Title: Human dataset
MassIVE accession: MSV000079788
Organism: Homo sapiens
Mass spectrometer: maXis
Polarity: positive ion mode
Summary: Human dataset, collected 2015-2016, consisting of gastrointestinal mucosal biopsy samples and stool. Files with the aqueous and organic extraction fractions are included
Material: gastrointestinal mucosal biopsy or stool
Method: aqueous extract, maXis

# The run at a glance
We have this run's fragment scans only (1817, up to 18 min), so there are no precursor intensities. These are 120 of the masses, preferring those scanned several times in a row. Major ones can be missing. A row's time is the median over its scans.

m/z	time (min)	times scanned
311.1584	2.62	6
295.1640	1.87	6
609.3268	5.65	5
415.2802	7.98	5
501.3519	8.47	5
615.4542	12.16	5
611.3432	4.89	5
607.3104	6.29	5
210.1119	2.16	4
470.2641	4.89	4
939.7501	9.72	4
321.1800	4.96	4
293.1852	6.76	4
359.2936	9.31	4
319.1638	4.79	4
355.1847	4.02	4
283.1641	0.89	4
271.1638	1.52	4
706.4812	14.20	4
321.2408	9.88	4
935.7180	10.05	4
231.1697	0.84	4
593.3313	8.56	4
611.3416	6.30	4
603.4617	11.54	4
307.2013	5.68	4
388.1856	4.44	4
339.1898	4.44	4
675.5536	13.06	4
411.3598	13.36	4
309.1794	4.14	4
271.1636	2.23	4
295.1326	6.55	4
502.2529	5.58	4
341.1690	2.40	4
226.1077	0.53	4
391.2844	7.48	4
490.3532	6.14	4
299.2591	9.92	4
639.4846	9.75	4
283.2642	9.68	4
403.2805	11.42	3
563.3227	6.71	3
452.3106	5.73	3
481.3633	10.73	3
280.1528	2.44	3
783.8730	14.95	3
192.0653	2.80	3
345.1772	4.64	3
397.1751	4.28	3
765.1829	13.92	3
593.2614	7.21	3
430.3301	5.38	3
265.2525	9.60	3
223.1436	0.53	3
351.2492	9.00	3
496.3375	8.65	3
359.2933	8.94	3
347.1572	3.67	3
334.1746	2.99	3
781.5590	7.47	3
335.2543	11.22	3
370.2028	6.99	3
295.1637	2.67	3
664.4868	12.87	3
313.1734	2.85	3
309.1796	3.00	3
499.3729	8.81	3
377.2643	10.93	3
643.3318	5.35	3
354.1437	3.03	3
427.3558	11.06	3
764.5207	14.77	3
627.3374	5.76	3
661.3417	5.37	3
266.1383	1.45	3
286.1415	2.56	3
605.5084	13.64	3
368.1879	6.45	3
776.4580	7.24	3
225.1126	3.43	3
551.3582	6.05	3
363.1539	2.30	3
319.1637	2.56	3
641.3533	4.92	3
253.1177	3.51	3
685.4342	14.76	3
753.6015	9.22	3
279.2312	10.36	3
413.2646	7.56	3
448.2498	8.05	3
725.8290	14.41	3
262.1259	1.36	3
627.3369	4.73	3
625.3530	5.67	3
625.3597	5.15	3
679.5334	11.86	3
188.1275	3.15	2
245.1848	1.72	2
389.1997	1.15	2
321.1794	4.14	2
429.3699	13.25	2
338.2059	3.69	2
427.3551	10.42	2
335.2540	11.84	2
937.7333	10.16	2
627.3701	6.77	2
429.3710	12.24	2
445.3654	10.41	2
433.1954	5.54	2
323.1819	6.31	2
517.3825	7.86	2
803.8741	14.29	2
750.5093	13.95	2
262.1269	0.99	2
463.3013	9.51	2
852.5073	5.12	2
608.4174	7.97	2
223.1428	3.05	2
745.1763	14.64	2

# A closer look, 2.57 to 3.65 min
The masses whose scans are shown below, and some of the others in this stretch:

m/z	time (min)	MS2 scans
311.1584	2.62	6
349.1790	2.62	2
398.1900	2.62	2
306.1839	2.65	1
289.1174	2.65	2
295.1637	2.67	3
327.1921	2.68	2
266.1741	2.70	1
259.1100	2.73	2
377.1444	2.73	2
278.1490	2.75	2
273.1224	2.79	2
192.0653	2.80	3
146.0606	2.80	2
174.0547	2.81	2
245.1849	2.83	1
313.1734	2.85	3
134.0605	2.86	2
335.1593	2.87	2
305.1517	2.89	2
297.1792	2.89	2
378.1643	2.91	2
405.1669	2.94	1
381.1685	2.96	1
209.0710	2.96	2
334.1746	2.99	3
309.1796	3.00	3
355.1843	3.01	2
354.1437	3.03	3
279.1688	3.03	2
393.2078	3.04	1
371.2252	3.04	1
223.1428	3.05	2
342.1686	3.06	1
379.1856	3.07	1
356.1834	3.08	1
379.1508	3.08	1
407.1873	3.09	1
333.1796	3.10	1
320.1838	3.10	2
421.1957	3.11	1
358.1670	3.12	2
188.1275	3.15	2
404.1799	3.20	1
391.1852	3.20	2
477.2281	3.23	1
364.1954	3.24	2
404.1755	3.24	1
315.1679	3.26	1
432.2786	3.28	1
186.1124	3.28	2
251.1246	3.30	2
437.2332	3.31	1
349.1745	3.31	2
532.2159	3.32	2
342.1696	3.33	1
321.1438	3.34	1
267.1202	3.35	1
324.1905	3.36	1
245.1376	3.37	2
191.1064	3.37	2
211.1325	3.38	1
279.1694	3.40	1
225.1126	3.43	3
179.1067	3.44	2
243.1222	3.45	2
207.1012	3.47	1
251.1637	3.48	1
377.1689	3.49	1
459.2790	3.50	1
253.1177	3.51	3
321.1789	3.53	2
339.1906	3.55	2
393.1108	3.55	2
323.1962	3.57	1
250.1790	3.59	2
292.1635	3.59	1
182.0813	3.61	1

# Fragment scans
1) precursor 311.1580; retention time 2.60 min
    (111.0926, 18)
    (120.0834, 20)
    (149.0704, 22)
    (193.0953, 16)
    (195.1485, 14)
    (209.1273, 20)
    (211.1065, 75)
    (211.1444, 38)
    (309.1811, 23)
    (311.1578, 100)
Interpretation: C15H23N2O5+; most likely C15H22N2O5 as [M+H]+. No structure assigned. This scan alone may not settle the call.

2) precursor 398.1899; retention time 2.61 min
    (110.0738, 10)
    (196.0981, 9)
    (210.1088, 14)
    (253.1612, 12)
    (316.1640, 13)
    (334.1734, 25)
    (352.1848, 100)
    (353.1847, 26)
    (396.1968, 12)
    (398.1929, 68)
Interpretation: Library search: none. No confident formula. Losses from the precursor: CH2O2 to 352.1848, CH2O2 + H2O to 334.1734.

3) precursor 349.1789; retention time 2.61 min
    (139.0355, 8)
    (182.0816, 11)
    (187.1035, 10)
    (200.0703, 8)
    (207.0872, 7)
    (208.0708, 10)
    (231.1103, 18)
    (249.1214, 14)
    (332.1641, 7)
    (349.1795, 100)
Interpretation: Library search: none. No confident formula.

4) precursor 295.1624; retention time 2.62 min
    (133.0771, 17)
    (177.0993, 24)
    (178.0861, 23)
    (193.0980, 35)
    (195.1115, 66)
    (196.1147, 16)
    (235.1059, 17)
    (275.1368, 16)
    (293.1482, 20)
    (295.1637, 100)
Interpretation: Best ion formula, uncertain: C15H23N2O4+. This scan alone may not settle the call.

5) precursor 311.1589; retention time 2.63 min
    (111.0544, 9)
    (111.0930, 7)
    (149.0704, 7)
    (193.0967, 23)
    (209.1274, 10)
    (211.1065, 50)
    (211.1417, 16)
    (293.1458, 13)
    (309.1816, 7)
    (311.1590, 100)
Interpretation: Fragments: 211.1065 C10H15N2O3+, 209.1274 C11H17N2O2+, 193.0967 C10H13N2O2+, 111.0544 C5H7N2O+. Best ion formula, uncertain: C15H23N2O5+.

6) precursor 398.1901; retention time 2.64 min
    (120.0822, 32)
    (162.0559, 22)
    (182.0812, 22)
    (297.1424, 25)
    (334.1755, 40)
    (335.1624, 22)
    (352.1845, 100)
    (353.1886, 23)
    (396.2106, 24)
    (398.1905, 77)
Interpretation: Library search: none. No confident formula. Losses from the precursor: CH2O2 to 352.1845, CH2O2 + H2O to 334.1755.

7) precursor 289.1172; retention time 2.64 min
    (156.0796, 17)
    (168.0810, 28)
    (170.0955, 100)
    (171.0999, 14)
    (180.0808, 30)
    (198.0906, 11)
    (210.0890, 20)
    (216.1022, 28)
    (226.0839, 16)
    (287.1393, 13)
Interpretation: Peaks explained: 216.1022 C13H14NO2+, 180.0808 C13H10N+, 170.0955 C12H12N+. C15H17N2O4+; most likely C15H16N2O4 as [M+H]+. No structure assigned.
Structure candidates for C15H16N2O4 [M+H]+, most likely first: O=C(O)CCC1NC(C(=O)O)Cc2c1[nH]c1ccccc21 49% | O=C(O)CCC1(C(=O)O)NCCc2c1[nH]c1ccccc21 9% | something else 42%

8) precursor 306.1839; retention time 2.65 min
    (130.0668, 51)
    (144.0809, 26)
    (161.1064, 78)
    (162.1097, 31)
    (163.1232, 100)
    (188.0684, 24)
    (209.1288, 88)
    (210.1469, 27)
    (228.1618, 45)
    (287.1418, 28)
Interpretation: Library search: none. No confident formula. By mass alone: 144.0809 C10H10N+.

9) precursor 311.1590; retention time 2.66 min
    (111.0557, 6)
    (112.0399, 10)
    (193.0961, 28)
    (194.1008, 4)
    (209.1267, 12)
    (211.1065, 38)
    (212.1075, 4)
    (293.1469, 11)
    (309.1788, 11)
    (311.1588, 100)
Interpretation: Assigned ions: 211.1065 C10H15N2O3+, 193.0961 C10H13N2O2+, 112.0399 C5H6NO2+. Best ion formula, uncertain: C15H23N2O5+.

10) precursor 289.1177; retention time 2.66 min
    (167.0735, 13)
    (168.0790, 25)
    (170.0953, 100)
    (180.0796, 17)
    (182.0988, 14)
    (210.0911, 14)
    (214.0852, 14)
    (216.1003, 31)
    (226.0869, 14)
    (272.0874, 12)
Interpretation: Assigned product ions: 216.1003 C13H14NO2+, 214.0852 C13H12NO2+, 180.0796 C13H10N+, 170.0953 C12H12N+. C15H17N2O4+; most likely C15H16N2O4 as [M+H]+. No structure assigned.
Structure candidates for C15H16N2O4 [M+H]+, most likely first: O=C(O)CCC1NC(C(=O)O)Cc2c1[nH]c1ccccc21 49% | O=C(O)CCC1(C(=O)O)NCCc2c1[nH]c1ccccc21 9% | something else 42%

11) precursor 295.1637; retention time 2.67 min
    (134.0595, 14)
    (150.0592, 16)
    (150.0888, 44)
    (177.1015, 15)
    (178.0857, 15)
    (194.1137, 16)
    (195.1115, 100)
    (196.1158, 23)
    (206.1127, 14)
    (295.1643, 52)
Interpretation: C15H23N2O4+; most likely C15H22N2O4 as [M+H]+. No structure assigned. This scan alone may not settle the call.

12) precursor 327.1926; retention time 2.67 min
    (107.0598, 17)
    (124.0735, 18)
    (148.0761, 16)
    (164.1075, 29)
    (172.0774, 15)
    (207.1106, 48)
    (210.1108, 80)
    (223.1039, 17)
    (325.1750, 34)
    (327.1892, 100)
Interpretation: Best ion formula, uncertain: C16H27N2O5+. This scan alone may not settle the call.

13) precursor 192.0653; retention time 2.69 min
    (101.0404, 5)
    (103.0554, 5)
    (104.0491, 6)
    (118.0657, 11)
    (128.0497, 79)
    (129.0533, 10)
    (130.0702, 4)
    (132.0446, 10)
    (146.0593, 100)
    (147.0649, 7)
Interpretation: Assigned product ions: 146.0593 C9H8NO+, 132.0446 C8H6NO+, 128.0497 C9H6N+, 118.0657 C8H8N+, 104.0491 C7H6N+. Likely (2-oxo-2,3-dihydro-1H-indol-3-yl)acetic acid, O=C(O)CC1C(O)=Nc2ccccc21 (C10H9NO3, [M+H]+).
Structure candidates for C10H9NO3 [M+H]+, most likely first: (2-oxo-2,3-dihydro-1H-indol-3-yl)acetic acid, O=C(O)CC1C(O)=Nc2ccccc21 84% | something else 16%

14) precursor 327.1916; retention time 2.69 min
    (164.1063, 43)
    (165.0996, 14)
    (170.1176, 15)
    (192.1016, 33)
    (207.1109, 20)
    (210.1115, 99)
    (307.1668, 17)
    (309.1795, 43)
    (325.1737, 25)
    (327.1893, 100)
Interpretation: Best ion formula, uncertain: C16H27N2O5+. This scan alone may not settle the call.

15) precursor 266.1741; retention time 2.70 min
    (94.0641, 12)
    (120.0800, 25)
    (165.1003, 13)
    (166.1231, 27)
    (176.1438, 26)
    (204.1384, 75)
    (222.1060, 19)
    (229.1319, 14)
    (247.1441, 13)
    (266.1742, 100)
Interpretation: Assigned ions: 204.1384 C13H18NO+, 176.1438 C12H18N+, 166.1231 C10H16NO+, 120.0800 C8H10N+, 94.0641 C6H8N+. C15H24NO3+; most likely C15H23NO3 as [M+H]+. No structure assigned.

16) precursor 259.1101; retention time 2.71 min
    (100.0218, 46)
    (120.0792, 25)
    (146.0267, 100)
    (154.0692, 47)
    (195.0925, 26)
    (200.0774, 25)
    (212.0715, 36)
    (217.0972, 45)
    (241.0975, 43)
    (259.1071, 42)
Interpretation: Assigned ions: 154.0692 C8H12NS+, 146.0267 C5H8NO2S+, 100.0218 C4H6NS+. Best ion formula, uncertain: C11H19N2O3S+.

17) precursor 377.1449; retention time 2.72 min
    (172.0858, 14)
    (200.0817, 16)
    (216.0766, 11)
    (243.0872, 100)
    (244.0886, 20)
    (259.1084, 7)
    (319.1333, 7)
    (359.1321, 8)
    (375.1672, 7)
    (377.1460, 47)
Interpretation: Assigned product ions: 200.0817 C11H10N3O+, 172.0858 C10H10N3+. [M+H]+ of C17H20N4O6; best candidate, uncertain: Riboflavin, Cc1cc2nc3c(=O)[nH]c(=O)nc-3n(CC(O)C(O)C(O)CO)c2cc1C.
Structure candidates for C17H20N4O6 [M+H]+, most likely first: Riboflavin, Cc1cc2nc3c(=O)[nH]c(=O)nc-3n(CC(O)C(O)C(O)CO)c2cc1C 57% | Cc1cc2nc(-c3nnco3)c(=O)n(CC(O)C(O)C(O)CO)c2cc1C 11% | Cc1cc2nc3[nH]c(=O)n(CC(O)C(O)C(O)CO)c(=O)c3nc2cc1C 8% | Cc1cccc2c1nc1c(=O)n(C)c(=O)nc-1n2CC(O)C(O)C(O)CO 6% | Cc1cc2nc3c(=O)[nH]c(=O)[nH]c3nc2cc1CCC(O)C(O)C(O)CO 4% | something else 14%

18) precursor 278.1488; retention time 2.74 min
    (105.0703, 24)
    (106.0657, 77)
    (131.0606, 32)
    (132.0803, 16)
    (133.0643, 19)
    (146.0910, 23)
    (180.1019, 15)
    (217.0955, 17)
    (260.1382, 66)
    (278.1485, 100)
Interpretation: Fragments: 260.1382 C14H18N3O2+, 131.0606 C8H7N2+, 106.0657 C7H8N+. Best ion formula, uncertain: C14H20N3O3+.

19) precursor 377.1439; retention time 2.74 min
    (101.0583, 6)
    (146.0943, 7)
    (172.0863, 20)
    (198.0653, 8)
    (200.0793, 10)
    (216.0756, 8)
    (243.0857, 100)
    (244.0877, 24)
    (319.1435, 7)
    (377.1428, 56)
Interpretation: Peaks explained: 243.0857 C11H15O6+, 216.0756 C11H10N3O2+, 198.0653 C11H8N3O+, 172.0863 C10H10N3+. [M+H]+ of C17H20N4O6; best candidate, uncertain: Riboflavin, Cc1cc2nc3c(=O)[nH]c(=O)nc-3n(CC(O)C(O)C(O)CO)c2cc1C.
Structure candidates for C17H20N4O6 [M+H]+, most likely first: Riboflavin, Cc1cc2nc3c(=O)[nH]c(=O)nc-3n(CC(O)C(O)C(O)CO)c2cc1C 61% | Cc1cc2nc(-c3nnco3)c(=O)n(CC(O)C(O)C(O)CO)c2cc1C 10% | Cc1cccc2c1nc1c(=O)n(C)c(=O)nc-1n2CC(O)C(O)C(O)CO 6% | Cc1cc2nc3[nH]c(=O)n(CC(O)C(O)C(O)CO)c(=O)c3nc2cc1C 6% | something else 17%

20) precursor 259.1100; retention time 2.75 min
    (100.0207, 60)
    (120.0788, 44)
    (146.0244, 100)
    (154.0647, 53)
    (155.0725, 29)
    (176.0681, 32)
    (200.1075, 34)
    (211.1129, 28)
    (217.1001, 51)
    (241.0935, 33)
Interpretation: Best ion formula, uncertain: C11H19N2O3S+. This scan alone may not settle the call.

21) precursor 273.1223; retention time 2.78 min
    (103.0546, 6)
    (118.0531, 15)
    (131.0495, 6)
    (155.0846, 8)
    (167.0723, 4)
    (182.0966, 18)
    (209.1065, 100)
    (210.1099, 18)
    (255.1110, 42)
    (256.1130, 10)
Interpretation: Fragment formulas: 255.1110 C15H15N2O2+, 209.1065 C14H13N2+, 182.0966 C13H12N+, 155.0846 C12H11+, 131.0495 C9H7O+, 103.0546 C8H7+. C15H17N2O3+; most likely C15H16N2O3 as [M+H]+. No structure assigned.

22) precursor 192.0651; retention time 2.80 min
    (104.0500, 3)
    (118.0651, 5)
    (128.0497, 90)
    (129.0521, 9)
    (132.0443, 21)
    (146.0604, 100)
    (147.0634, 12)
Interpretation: Neutral losses: CH2O2 (formic acid (or H2O + CO)) to 146.0604, C2H4O2 (acetic acid) to 132.0443. (2-oxo-2,3-dihydro-1H-indol-3-yl)acetic acid, C10H9NO3, [M+H]+, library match (level 2). SMILES O=C(O)CC1C(O)=Nc2ccccc21

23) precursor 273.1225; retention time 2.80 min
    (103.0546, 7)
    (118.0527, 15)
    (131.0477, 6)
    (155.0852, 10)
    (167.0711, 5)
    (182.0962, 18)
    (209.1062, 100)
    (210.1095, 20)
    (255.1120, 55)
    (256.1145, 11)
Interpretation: Fragments: 255.1120 C15H15N2O2+, 209.1062 C14H13N2+, 182.0962 C13H12N+. C15H17N2O3+; most likely C15H16N2O3 as [M+H]+. No structure assigned.

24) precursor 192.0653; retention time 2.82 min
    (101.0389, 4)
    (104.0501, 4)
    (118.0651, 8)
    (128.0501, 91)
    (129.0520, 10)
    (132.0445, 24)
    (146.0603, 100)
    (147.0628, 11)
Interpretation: Losses: CH2O2 (formic acid (or H2O + CO)) to 146.0603, C2H4O2 (acetic acid) to 132.0445. Neutral formula C10H9NO3 ([M+H]+); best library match (2-oxo-2,3-dihydro-1H-indol-3-yl)acetic acid, SMILES O=C(O)CC1C(O)=Nc2ccccc21.

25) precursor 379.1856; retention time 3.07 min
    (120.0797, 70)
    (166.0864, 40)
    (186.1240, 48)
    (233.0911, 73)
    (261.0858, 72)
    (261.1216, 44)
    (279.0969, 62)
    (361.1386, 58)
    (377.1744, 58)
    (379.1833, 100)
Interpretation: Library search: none. Candidate ion formulas, none certain: C19H27N2O6+ 0.10.

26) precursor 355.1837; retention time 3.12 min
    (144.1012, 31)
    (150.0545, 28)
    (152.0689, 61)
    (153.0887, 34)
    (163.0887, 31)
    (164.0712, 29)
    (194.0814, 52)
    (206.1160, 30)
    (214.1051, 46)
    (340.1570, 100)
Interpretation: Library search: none. No confident formula.

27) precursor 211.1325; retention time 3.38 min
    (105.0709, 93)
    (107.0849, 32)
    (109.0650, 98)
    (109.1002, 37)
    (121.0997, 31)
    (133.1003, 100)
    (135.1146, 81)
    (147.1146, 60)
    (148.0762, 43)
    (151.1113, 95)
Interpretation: C12H19O3+; most likely C12H18O3 as [M+H]+. No structure assigned.

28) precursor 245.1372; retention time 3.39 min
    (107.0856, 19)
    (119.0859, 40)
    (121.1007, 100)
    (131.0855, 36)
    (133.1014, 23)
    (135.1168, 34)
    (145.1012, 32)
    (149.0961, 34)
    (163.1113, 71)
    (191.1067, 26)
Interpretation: Peaks explained: 163.1113 C11H15O+, 149.0961 C10H13O+, 135.1168 C10H15+, 131.0855 C10H11+, 121.1007 C9H13+, 119.0859 C9H11+. Best ion formula, uncertain: C12H21O5+.

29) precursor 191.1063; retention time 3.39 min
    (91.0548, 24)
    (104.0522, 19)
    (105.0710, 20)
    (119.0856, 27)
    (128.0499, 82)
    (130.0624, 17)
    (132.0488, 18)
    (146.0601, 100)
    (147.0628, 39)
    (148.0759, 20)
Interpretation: Fragments: 119.0856 C9H11+, 91.0548 C7H7+. Best ion formula, uncertain: C12H15O2+. Some main peaks are unassigned, so the spectrum may be mixed.

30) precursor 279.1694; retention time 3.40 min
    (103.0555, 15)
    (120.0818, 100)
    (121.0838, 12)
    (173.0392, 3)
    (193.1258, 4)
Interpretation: The ion is C15H23N2O3+. This scan alone may not settle the call.

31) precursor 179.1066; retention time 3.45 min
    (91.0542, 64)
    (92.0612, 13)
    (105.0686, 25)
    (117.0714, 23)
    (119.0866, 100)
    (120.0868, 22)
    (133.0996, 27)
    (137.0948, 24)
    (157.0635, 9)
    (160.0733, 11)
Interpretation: The ion is C11H15O2+. This scan alone may not settle the call.

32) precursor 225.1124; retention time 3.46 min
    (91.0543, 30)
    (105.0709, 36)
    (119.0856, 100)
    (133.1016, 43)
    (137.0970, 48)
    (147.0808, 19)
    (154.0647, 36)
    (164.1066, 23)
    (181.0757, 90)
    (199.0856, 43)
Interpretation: Best ion formula, uncertain: C12H17O4+. This ion alone may not settle the call.

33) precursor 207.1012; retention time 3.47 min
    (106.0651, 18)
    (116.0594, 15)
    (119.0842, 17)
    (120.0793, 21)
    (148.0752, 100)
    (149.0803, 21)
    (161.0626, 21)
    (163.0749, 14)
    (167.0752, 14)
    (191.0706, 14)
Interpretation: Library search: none. No confident formula.

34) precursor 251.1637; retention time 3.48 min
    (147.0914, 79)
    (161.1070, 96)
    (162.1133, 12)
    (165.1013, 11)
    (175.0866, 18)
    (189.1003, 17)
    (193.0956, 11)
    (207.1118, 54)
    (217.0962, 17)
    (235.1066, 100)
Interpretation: Best ion formula, uncertain: C15H23O3+. The call may need more than this one scan. Some main peaks are unassigned, so the spectrum may be mixed.

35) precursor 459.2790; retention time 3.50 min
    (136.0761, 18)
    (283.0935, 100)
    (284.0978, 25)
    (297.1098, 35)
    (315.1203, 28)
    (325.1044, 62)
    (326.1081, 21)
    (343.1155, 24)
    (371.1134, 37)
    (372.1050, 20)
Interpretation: Best ion formula, uncertain: C20H43O11+. This scan alone may not settle the call. Some main peaks are unassigned, so the spectrum may be mixed.

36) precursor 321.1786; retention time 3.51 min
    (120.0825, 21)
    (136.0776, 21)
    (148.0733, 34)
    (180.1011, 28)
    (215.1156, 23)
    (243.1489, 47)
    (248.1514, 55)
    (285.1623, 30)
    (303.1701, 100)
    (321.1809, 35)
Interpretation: Best ion formula, uncertain: C17H25N2O4+. This scan alone may not settle the call.

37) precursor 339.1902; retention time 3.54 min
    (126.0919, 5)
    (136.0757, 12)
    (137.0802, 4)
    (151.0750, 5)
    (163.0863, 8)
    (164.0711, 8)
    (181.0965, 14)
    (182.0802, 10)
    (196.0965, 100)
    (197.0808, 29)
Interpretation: Best ion formula, uncertain: C17H27N2O5+. This ion alone may not settle the call.

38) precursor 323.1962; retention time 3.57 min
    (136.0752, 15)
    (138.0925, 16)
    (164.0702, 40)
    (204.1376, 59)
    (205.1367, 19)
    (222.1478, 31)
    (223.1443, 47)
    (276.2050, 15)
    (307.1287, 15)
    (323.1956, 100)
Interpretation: Best ion formula, uncertain: C17H27N2O4+. The call may need more than this one scan.

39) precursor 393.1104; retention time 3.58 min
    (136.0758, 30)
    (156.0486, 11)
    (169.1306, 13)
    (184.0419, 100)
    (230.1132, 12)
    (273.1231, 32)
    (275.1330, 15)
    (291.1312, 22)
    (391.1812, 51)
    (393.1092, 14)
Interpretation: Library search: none. No confident formula.

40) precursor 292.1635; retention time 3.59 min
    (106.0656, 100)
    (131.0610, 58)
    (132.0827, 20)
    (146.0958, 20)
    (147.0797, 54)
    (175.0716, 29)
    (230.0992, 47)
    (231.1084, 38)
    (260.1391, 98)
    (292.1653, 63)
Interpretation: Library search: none. No confident formula. Losses from the precursor: CH4O to 260.1391. By mass alone: 146.0958 C10H12N+, 106.0656 C7H8N+.

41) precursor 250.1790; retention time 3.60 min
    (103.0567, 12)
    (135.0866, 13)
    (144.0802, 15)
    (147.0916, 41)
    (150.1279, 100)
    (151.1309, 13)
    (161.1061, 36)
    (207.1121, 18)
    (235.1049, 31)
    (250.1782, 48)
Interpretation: Best ion formula, uncertain: C15H24NO2+. Some main peaks are unassigned, so the spectrum may be mixed.

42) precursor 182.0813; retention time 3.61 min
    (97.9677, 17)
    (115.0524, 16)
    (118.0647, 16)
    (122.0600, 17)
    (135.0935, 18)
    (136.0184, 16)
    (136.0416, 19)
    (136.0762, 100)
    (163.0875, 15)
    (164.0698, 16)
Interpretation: Assigned ions: 136.0762 C8H10NO+, 122.0600 C7H8NO+. C9H12NO3+; most likely C9H11NO3 as [M+H]+. No structure assigned. Some main peaks are unassigned, so the spectrum may be mixed.

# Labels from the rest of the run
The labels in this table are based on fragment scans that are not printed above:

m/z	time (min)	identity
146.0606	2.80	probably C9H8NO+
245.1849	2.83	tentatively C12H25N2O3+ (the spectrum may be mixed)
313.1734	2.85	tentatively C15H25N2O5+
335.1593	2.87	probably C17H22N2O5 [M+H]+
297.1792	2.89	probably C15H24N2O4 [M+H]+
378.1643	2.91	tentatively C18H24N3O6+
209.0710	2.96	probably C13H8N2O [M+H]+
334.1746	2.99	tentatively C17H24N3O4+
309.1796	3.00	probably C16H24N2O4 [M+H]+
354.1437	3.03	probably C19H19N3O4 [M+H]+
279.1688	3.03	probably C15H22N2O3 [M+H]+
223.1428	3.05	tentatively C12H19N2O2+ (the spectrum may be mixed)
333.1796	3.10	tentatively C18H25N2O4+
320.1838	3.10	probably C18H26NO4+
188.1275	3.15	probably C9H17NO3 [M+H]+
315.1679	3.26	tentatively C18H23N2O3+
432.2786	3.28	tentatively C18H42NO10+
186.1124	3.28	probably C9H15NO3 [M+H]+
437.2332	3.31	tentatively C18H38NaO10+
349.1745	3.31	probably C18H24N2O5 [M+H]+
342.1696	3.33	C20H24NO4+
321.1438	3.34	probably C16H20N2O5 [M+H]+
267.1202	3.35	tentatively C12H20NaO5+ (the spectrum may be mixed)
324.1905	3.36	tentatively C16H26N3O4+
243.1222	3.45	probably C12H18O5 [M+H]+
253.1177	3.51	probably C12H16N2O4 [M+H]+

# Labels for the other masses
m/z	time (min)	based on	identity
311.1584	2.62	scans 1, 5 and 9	probably C15H22N2O5 [M+H]+
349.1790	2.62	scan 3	unassigned
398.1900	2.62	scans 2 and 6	unassigned
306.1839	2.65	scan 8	unassigned
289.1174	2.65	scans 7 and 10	probably C15H16N2O4 [M+H]+
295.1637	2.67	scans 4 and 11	probably C15H22N2O4 [M+H]+
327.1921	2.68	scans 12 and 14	tentatively C16H27N2O5+
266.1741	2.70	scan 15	probably C15H23NO3 [M+H]+
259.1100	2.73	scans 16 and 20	tentatively C11H19N2O3S+
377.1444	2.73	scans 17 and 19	tentatively Riboflavin, C17H20N4O6 [M+H]+
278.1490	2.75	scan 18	tentatively C14H20N3O3+
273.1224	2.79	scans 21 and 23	probably C15H16N2O3 [M+H]+
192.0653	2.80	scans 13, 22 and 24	likely (2-oxo-2,3-dihydro-1H-indol-3-yl)acetic acid, C10H9NO3 [M+H]+
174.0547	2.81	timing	probably [M+H-H2O]+ of the molecule that gives 192.0653 (likely (2-oxo-2,3-dihydro-1H-indol-3-yl)acetic acid)
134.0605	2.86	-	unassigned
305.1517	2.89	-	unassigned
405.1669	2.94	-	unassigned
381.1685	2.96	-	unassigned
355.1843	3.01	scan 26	unassigned
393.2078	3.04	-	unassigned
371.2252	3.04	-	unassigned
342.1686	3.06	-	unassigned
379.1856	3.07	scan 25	unassigned
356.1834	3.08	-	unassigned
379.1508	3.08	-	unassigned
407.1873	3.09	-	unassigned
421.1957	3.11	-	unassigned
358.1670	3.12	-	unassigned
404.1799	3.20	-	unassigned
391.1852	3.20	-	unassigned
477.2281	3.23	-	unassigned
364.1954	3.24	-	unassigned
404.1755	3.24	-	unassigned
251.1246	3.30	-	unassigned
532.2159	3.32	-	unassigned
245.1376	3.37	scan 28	tentatively C12H21O5+
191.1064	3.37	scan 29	tentatively C12H15O2+ (the spectrum may be mixed)
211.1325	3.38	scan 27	probably C12H18O3 [M+H]+
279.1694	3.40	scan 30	probably C15H23N2O3+
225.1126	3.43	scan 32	tentatively C12H17O4+
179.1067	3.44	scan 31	probably C11H15O2+
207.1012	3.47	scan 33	unassigned
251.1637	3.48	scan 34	tentatively C15H23O3+ (the spectrum may be mixed)
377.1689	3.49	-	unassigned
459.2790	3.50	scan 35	tentatively C20H43O11+ (the spectrum may be mixed)
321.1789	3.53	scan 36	tentatively C17H25N2O4+
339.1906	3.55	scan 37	tentatively C17H27N2O5+
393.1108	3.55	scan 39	unassigned
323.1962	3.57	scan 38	tentatively C17H27N2O4+
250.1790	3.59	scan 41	tentatively C15H24NO2+ (the spectrum may be mixed)
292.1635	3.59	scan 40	unassigned
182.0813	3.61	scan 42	probably C9H11NO3 [M+H]+ (the spectrum may be mixed)

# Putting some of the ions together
- At 2.80 min, 2 masses probably come from one molecule, likely (2-oxo-2,3-dihydro-1H-indol-3-yl)acetic acid (C10H9NO3): 192.0653 [M+H]+ and 174.0547 [M+H-H2O]+.